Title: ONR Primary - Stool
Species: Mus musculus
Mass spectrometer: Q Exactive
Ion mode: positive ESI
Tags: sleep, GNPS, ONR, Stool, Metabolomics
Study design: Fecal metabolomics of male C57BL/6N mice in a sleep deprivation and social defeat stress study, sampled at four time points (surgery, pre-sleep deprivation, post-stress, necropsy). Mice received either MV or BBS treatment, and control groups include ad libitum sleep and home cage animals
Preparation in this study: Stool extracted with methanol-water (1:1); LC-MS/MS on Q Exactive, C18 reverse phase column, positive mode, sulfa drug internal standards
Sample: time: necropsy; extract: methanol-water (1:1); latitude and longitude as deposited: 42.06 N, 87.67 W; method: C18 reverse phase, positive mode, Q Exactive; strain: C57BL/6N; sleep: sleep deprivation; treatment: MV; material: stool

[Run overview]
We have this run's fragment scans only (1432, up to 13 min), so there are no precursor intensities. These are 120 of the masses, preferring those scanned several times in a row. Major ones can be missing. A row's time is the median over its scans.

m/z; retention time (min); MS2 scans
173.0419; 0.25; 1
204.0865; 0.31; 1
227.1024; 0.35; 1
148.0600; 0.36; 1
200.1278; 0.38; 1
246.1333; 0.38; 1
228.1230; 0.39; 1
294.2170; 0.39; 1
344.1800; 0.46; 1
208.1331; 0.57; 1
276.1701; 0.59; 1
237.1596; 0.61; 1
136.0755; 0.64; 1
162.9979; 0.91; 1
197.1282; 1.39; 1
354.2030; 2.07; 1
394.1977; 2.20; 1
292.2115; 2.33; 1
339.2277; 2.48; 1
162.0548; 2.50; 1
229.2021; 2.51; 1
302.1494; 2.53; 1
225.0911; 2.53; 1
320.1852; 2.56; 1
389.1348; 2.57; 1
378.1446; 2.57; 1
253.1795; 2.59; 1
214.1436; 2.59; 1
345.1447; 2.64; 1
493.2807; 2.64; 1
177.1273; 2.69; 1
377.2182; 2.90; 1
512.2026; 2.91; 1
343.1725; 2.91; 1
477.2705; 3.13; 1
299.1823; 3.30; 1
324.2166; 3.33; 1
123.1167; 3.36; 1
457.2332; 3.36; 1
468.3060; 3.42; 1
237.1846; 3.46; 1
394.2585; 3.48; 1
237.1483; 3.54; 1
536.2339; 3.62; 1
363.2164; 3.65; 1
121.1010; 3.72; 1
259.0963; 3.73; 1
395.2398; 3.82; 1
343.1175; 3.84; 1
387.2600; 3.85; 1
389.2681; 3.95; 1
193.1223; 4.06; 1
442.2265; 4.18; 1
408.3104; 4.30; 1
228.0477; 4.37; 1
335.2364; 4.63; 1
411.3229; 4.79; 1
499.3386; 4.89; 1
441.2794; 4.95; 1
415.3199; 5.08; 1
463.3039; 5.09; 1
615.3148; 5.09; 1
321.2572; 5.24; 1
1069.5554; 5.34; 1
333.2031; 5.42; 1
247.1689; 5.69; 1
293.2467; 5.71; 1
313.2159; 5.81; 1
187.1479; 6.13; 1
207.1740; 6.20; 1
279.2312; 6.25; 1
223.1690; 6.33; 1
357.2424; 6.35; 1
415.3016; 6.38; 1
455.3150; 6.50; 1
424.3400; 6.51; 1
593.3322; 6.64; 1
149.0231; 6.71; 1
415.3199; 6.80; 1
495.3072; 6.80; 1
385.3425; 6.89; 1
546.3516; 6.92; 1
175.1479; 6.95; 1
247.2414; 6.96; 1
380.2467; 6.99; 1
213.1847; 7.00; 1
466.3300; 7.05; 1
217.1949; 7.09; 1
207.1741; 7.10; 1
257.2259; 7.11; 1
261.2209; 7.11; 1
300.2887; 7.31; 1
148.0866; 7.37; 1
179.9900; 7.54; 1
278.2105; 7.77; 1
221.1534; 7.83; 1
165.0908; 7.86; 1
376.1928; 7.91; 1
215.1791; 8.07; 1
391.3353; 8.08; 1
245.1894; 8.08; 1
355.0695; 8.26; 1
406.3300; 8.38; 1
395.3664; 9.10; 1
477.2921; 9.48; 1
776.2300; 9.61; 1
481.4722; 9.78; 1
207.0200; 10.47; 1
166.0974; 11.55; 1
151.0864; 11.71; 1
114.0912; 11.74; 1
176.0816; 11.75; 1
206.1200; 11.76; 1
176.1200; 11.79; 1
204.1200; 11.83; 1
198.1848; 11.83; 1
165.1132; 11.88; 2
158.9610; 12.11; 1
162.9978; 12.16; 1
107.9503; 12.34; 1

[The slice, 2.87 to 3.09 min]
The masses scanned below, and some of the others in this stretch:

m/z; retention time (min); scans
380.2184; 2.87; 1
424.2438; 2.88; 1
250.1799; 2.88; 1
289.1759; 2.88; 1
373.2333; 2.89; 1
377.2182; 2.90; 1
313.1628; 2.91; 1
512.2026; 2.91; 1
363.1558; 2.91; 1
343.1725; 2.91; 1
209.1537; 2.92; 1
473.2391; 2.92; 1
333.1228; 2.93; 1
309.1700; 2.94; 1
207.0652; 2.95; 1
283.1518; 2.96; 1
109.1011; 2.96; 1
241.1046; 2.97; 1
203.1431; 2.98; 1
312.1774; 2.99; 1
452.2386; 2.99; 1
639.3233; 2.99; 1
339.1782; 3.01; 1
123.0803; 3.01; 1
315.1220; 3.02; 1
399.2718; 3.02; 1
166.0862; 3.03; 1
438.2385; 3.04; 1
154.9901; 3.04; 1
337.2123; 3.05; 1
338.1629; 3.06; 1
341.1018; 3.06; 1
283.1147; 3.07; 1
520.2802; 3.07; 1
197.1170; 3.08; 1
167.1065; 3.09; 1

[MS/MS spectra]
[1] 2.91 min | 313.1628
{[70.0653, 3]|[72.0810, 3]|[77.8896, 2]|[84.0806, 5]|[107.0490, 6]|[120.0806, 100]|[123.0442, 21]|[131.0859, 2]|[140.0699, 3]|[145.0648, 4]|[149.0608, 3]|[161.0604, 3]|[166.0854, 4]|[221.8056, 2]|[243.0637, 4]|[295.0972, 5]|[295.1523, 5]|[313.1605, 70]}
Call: By mass alone: 123.0442 C7H7O2+, 120.0806 C8H10N+, 107.0490 C7H7O+.

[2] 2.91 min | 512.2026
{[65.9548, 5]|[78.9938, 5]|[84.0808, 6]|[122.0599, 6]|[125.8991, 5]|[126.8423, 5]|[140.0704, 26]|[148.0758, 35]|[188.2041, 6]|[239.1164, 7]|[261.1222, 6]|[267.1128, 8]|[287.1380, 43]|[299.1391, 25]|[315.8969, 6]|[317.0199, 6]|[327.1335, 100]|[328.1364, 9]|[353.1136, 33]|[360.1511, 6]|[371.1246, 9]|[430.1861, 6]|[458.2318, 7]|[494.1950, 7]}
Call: Ion formula probably C26H30N3O8+. Confidence 0.75.
Peak formulas, by exact mass:
84.0808 C5H10N+
122.0599 C7H8NO+
140.0704 C7H10NO2+
148.0758 C9H10NO+
261.1222 C14H17N2O3+
267.1128 C16H15N2O2+
287.1380 C16H19N2O3+
299.1391 C17H19N2O3+
327.1335 C18H19N2O4+ (loss of C8H11NO4)
353.1136 C19H17N2O5+ (loss of C7H13NO3)
371.1246 C19H19N2O6+ (loss of C7H11NO2)
430.1861 C23H28NO7+ (loss of C3H2N2O)

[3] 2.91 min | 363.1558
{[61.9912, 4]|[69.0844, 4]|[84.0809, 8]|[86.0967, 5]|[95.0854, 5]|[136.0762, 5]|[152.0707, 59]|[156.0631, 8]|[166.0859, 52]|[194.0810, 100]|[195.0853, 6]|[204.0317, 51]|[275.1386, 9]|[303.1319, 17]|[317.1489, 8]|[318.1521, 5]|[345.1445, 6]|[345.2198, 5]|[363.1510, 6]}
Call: Ion formula probably C18H23N2O6+. Confidence 0.50.
Peak formulas, by exact mass:
84.0809 C5H10N+
86.0967 C5H12N+
95.0854 C7H11+
136.0762 C8H10NO+
152.0707 C8H10NO2+
166.0859 C9H12NO2+ (loss of C9H11NO4)
194.0810 C10H12NO3+ (loss of C8H11NO3)
275.1386 C15H19N2O3+ (loss of C3H4O3)
317.1489 C17H21N2O4+ (loss of CH2O2)
345.1445 C18H21N2O5+ (loss of H2O)
363.1510 C18H23N2O6+ precursor

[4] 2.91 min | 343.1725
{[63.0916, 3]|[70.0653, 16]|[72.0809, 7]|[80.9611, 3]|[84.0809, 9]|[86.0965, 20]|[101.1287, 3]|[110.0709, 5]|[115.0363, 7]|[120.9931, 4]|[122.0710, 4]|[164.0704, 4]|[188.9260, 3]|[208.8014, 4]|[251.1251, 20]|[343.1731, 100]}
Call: Tentative formulas, best first: C13H23N6O5+, score 0.09. By mass alone: 122.0710 C6H8N3+, 110.0709 C5H8N3+, 86.0965 C5H12N+, 84.0809 C5H10N+, 72.0809 C4H10N+, 70.0653 C4H8N+.

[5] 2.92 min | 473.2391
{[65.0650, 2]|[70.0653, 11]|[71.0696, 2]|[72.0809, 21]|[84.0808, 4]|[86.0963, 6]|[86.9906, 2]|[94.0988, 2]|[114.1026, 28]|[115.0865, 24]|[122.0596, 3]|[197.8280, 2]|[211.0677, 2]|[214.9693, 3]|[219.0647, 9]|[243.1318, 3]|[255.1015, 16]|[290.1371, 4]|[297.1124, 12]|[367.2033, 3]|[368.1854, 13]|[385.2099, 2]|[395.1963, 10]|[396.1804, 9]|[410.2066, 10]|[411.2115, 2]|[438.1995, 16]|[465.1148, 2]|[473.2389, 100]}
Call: Ion formula probably C24H33N4O6+. A better scan would help confirm this. Confidence 0.72.
Peak formulas, by exact mass:
70.0653 C4H8N+
72.0809 C4H10N+
84.0808 C5H10N+
86.0963 C5H12N+
114.1026 C5H12N3+
115.0865 C5H11N2O+
122.0596 C7H8NO+
211.0677 C4H11N4O6+
219.0647 C12H11O4+
255.1015 C16H15O3+
290.1371 C14H18N4O3+•
297.1124 C18H17O4+ (loss of C6H16N4O2)
368.1854 C22H26NO4+ (loss of C2H7N3O2)
395.1963 C23H27N2O4+ (loss of CH6N2O2)
396.1804 C23H26NO5+ (loss of CH7N3O)
410.2066 C23H28N3O4+ (loss of CH5NO2)
473.2389 C24H33N4O6+ precursor

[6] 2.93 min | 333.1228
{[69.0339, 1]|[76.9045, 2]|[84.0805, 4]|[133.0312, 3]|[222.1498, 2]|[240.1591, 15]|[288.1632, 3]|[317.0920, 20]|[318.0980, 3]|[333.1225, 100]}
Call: Ion formula probably C20H17N2O3+. A better scan would help confirm this.

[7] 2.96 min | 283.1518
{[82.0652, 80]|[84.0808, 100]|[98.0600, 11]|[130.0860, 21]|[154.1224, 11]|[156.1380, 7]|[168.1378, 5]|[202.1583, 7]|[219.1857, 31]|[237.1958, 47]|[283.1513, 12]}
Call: By mass alone: 154.1224 C9H16NO+, 130.0860 C6H12NO2+, 98.0600 C5H8NO+, 84.0808 C5H10N+, 82.0652 C5H8N+.

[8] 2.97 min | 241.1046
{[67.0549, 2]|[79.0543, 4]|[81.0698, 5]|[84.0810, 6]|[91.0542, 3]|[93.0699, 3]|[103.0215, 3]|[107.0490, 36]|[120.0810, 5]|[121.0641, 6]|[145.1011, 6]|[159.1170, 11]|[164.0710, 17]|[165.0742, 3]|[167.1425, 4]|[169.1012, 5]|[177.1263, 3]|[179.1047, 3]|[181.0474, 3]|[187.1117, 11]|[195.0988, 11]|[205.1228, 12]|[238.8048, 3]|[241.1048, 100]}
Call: Mass differences fit CH2O2 to 195.0988. By mass alone: 169.1012 C13H13+, 120.0810 C8H10N+, 91.0542 C7H7+, 84.0810 C5H10N+, 81.0698 C6H9+, 79.0543 C6H7+, 67.0549 C5H7+.

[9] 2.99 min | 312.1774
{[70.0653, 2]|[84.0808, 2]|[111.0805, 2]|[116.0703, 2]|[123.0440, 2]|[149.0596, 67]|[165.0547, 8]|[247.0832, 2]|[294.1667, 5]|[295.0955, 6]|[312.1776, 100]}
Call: Ion formula probably C14H27NNaO5+. Another ion of the same compound would help confirm this. Confidence 0.79.
Peak formulas, by exact mass:
149.0596 C9H9O2+
165.0547 C9H9O3+
294.1667 C14H25NNaO4+ (loss of H2O)
312.1776 C14H27NNaO5+ precursor

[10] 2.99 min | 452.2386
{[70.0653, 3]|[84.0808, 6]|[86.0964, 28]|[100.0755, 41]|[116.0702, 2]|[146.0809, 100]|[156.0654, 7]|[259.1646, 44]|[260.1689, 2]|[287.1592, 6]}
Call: Likely formula C22H33N3O7 ([M+H]+, ion C22H34N3O7+). Confidence 0.90.
Peak formulas, by exact mass:
84.0808 C5H10N+
86.0964 C5H12N+
100.0755 C5H10NO+
146.0809 C6H12NO3+
156.0654 C7H10NO3+
259.1646 C12H23N2O4+ (loss of C10H11NO3)
287.1592 C13H23N2O5+ (loss of C9H11NO2)

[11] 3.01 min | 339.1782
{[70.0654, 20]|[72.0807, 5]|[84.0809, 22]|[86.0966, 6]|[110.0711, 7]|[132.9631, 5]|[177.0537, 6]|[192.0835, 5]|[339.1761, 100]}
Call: Tentative formulas, best first: C12H28N4O5P+, score 0.18. By mass alone: 110.0711 C5H8N3+, 86.0966 C5H12N+, 84.0809 C5H10N+, 72.0807 C4H10N+, 70.0654 C4H8N+.

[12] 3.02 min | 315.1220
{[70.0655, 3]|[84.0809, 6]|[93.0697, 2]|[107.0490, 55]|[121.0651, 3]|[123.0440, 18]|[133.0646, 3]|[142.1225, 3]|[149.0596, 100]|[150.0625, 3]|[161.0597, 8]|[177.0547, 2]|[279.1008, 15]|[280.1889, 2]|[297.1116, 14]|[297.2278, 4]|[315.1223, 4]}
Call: Likely formula C18H18O5 ([M+H]+, ion C18H19O5+). Confidence 0.98.
Possible structures for C18H18O5 [M+H]+ (probability):
4-Hydroxyenterolactone, O=C1OCC(Cc2cccc(O)c2)C1Cc1ccc(O)c(O)c1 (23%)
4'-Hydroxyenterolactone, O=C1OCC(Cc2ccc(O)c(O)c2)C1Cc1cccc(O)c1 (20%)
5-Hydroxyenterolactone, O=C1OCC(Cc2cccc(O)c2)C1Cc1cc(O)cc(O)c1 (6%)
2'-Hydroxyenterolactone, O=C1OCC(Cc2cccc(O)c2O)C1Cc1cccc(O)c1 (5%)
none of these (46%)
Peak formulas, by exact mass:
107.0490 C7H7O+
123.0440 C7H7O2+ (loss of C11H12O3)
149.0596 C9H9O2+ (loss of C9H10O3)
161.0597 C10H9O2+ (loss of C8H10O3)
279.1008 C18H15O3+ (loss of 2 H2O)
297.1116 C18H17O4+ (loss of H2O)
315.1223 C18H19O5+ precursor

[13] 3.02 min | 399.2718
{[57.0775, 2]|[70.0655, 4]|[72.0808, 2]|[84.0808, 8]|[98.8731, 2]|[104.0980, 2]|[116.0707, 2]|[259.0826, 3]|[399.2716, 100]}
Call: By mass alone: 116.0707 C5H10NO2+, 84.0808 C5H10N+, 72.0808 C4H10N+, 70.0655 C4H8N+.

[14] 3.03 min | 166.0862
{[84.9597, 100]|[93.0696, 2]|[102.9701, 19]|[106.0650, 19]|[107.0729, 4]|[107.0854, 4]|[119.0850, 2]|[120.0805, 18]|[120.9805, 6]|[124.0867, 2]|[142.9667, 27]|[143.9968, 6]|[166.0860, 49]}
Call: Likely formula C9H11NO2 ([M+H]+, ion C9H12NO2+). Much of the strong signal is not assigned to this ion.

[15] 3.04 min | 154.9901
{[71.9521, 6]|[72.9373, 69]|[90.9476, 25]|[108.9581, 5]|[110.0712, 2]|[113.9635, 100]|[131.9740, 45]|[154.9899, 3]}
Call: Likely inorganic or metal-containing ion. Confidence 0.80.

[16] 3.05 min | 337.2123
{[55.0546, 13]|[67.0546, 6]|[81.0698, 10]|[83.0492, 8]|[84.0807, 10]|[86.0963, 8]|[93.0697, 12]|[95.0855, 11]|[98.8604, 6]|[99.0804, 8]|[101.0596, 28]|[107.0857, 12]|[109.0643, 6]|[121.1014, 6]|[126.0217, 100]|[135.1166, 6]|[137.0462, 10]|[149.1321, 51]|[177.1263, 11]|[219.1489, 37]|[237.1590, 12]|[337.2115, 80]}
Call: Ion formula probably C18H29N2O4+. A better scan would help confirm this. Confidence 0.71.
Peak formulas, by exact mass:
55.0546 C4H7+
67.0546 C5H7+
81.0698 C6H9+
83.0492 C5H7O+
84.0807 C5H10N+
86.0963 C5H12N+
93.0697 C7H9+
95.0855 C7H11+
99.0804 C6H11O+
101.0596 C5H9O2+
107.0857 C8H11+
109.0643 C7H9O+
121.1014 C9H13+
135.1166 C10H15+
137.0462 C7H7NO2+•
149.1321 C11H17+ (loss of C7H12N2O4)
177.1263 C12H17O+ (loss of C6H12N2O3)
219.1489 C13H19N2O+ (loss of C5H10O3)
237.1590 C13H21N2O2+ (loss of C5H8O2)
337.2115 C18H29N2O4+ precursor

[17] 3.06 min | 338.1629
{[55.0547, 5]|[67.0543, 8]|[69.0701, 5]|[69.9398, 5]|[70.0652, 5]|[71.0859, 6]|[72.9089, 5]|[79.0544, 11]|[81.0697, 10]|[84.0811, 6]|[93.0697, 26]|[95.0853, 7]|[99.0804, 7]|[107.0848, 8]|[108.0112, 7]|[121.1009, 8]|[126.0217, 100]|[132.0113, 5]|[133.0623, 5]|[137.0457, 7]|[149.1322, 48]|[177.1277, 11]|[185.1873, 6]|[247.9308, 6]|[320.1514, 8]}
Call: Likely formula C14H27NO6S ([M+H]+, ion C14H28NO6S+). Confidence 0.73.
Peak formulas, by exact mass:
55.0547 C4H7+
67.0543 C5H7+
69.0701 C5H9+
70.0652 C4H8N+
71.0859 C5H11+
79.0544 C6H7+
81.0697 C6H9+
84.0811 C5H10N+
93.0697 C7H9+
95.0853 C7H11+
99.0804 C6H11O+
107.0848 C8H11+
108.0112 C2H6NO2S+
121.1009 C9H13+
126.0217 C2H8NO3S+
132.0113 C4H6NO2S+
149.1322 C11H17+
177.1277 C12H17O+
320.1514 C14H26NO5S+ (loss of H2O)

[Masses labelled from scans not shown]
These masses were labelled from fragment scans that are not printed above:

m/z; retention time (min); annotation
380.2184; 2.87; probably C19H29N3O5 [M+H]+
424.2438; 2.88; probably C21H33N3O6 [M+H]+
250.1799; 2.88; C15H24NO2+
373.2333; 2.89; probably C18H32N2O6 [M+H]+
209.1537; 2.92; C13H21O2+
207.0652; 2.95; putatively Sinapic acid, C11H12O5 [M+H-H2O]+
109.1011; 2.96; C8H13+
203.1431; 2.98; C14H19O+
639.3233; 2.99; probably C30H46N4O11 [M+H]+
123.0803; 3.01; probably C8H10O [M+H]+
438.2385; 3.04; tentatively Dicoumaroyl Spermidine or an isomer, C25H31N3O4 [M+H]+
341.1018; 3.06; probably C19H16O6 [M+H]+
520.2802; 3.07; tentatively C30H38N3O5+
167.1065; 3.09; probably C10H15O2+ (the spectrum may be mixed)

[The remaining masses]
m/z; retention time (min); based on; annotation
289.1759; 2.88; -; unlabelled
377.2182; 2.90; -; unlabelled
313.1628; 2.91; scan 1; unlabelled
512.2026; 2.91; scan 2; tentatively C26H30N3O8+
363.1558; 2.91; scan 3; tentatively C18H23N2O6+
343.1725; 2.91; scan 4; unlabelled
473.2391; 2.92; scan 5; tentatively C24H33N4O6+
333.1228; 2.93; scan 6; tentatively C20H17N2O3+
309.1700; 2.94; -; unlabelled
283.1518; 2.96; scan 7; unlabelled
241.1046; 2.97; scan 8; unlabelled
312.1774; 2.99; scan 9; tentatively C14H27NNaO5+
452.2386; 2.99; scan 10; probably C22H33N3O7 [M+H]+
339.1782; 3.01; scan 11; unlabelled
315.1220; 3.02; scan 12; probably C18H18O5 [M+H]+
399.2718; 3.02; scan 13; unlabelled
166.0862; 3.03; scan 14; probably C9H11NO2 [M+H]+ (the spectrum may be mixed)
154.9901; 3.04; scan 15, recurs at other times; probably an inorganic or metal-containing ion (perhaps background, or a peak's tail)
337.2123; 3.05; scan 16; tentatively C18H29N2O4+
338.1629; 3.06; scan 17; probably C14H27NO6S [M+H]+
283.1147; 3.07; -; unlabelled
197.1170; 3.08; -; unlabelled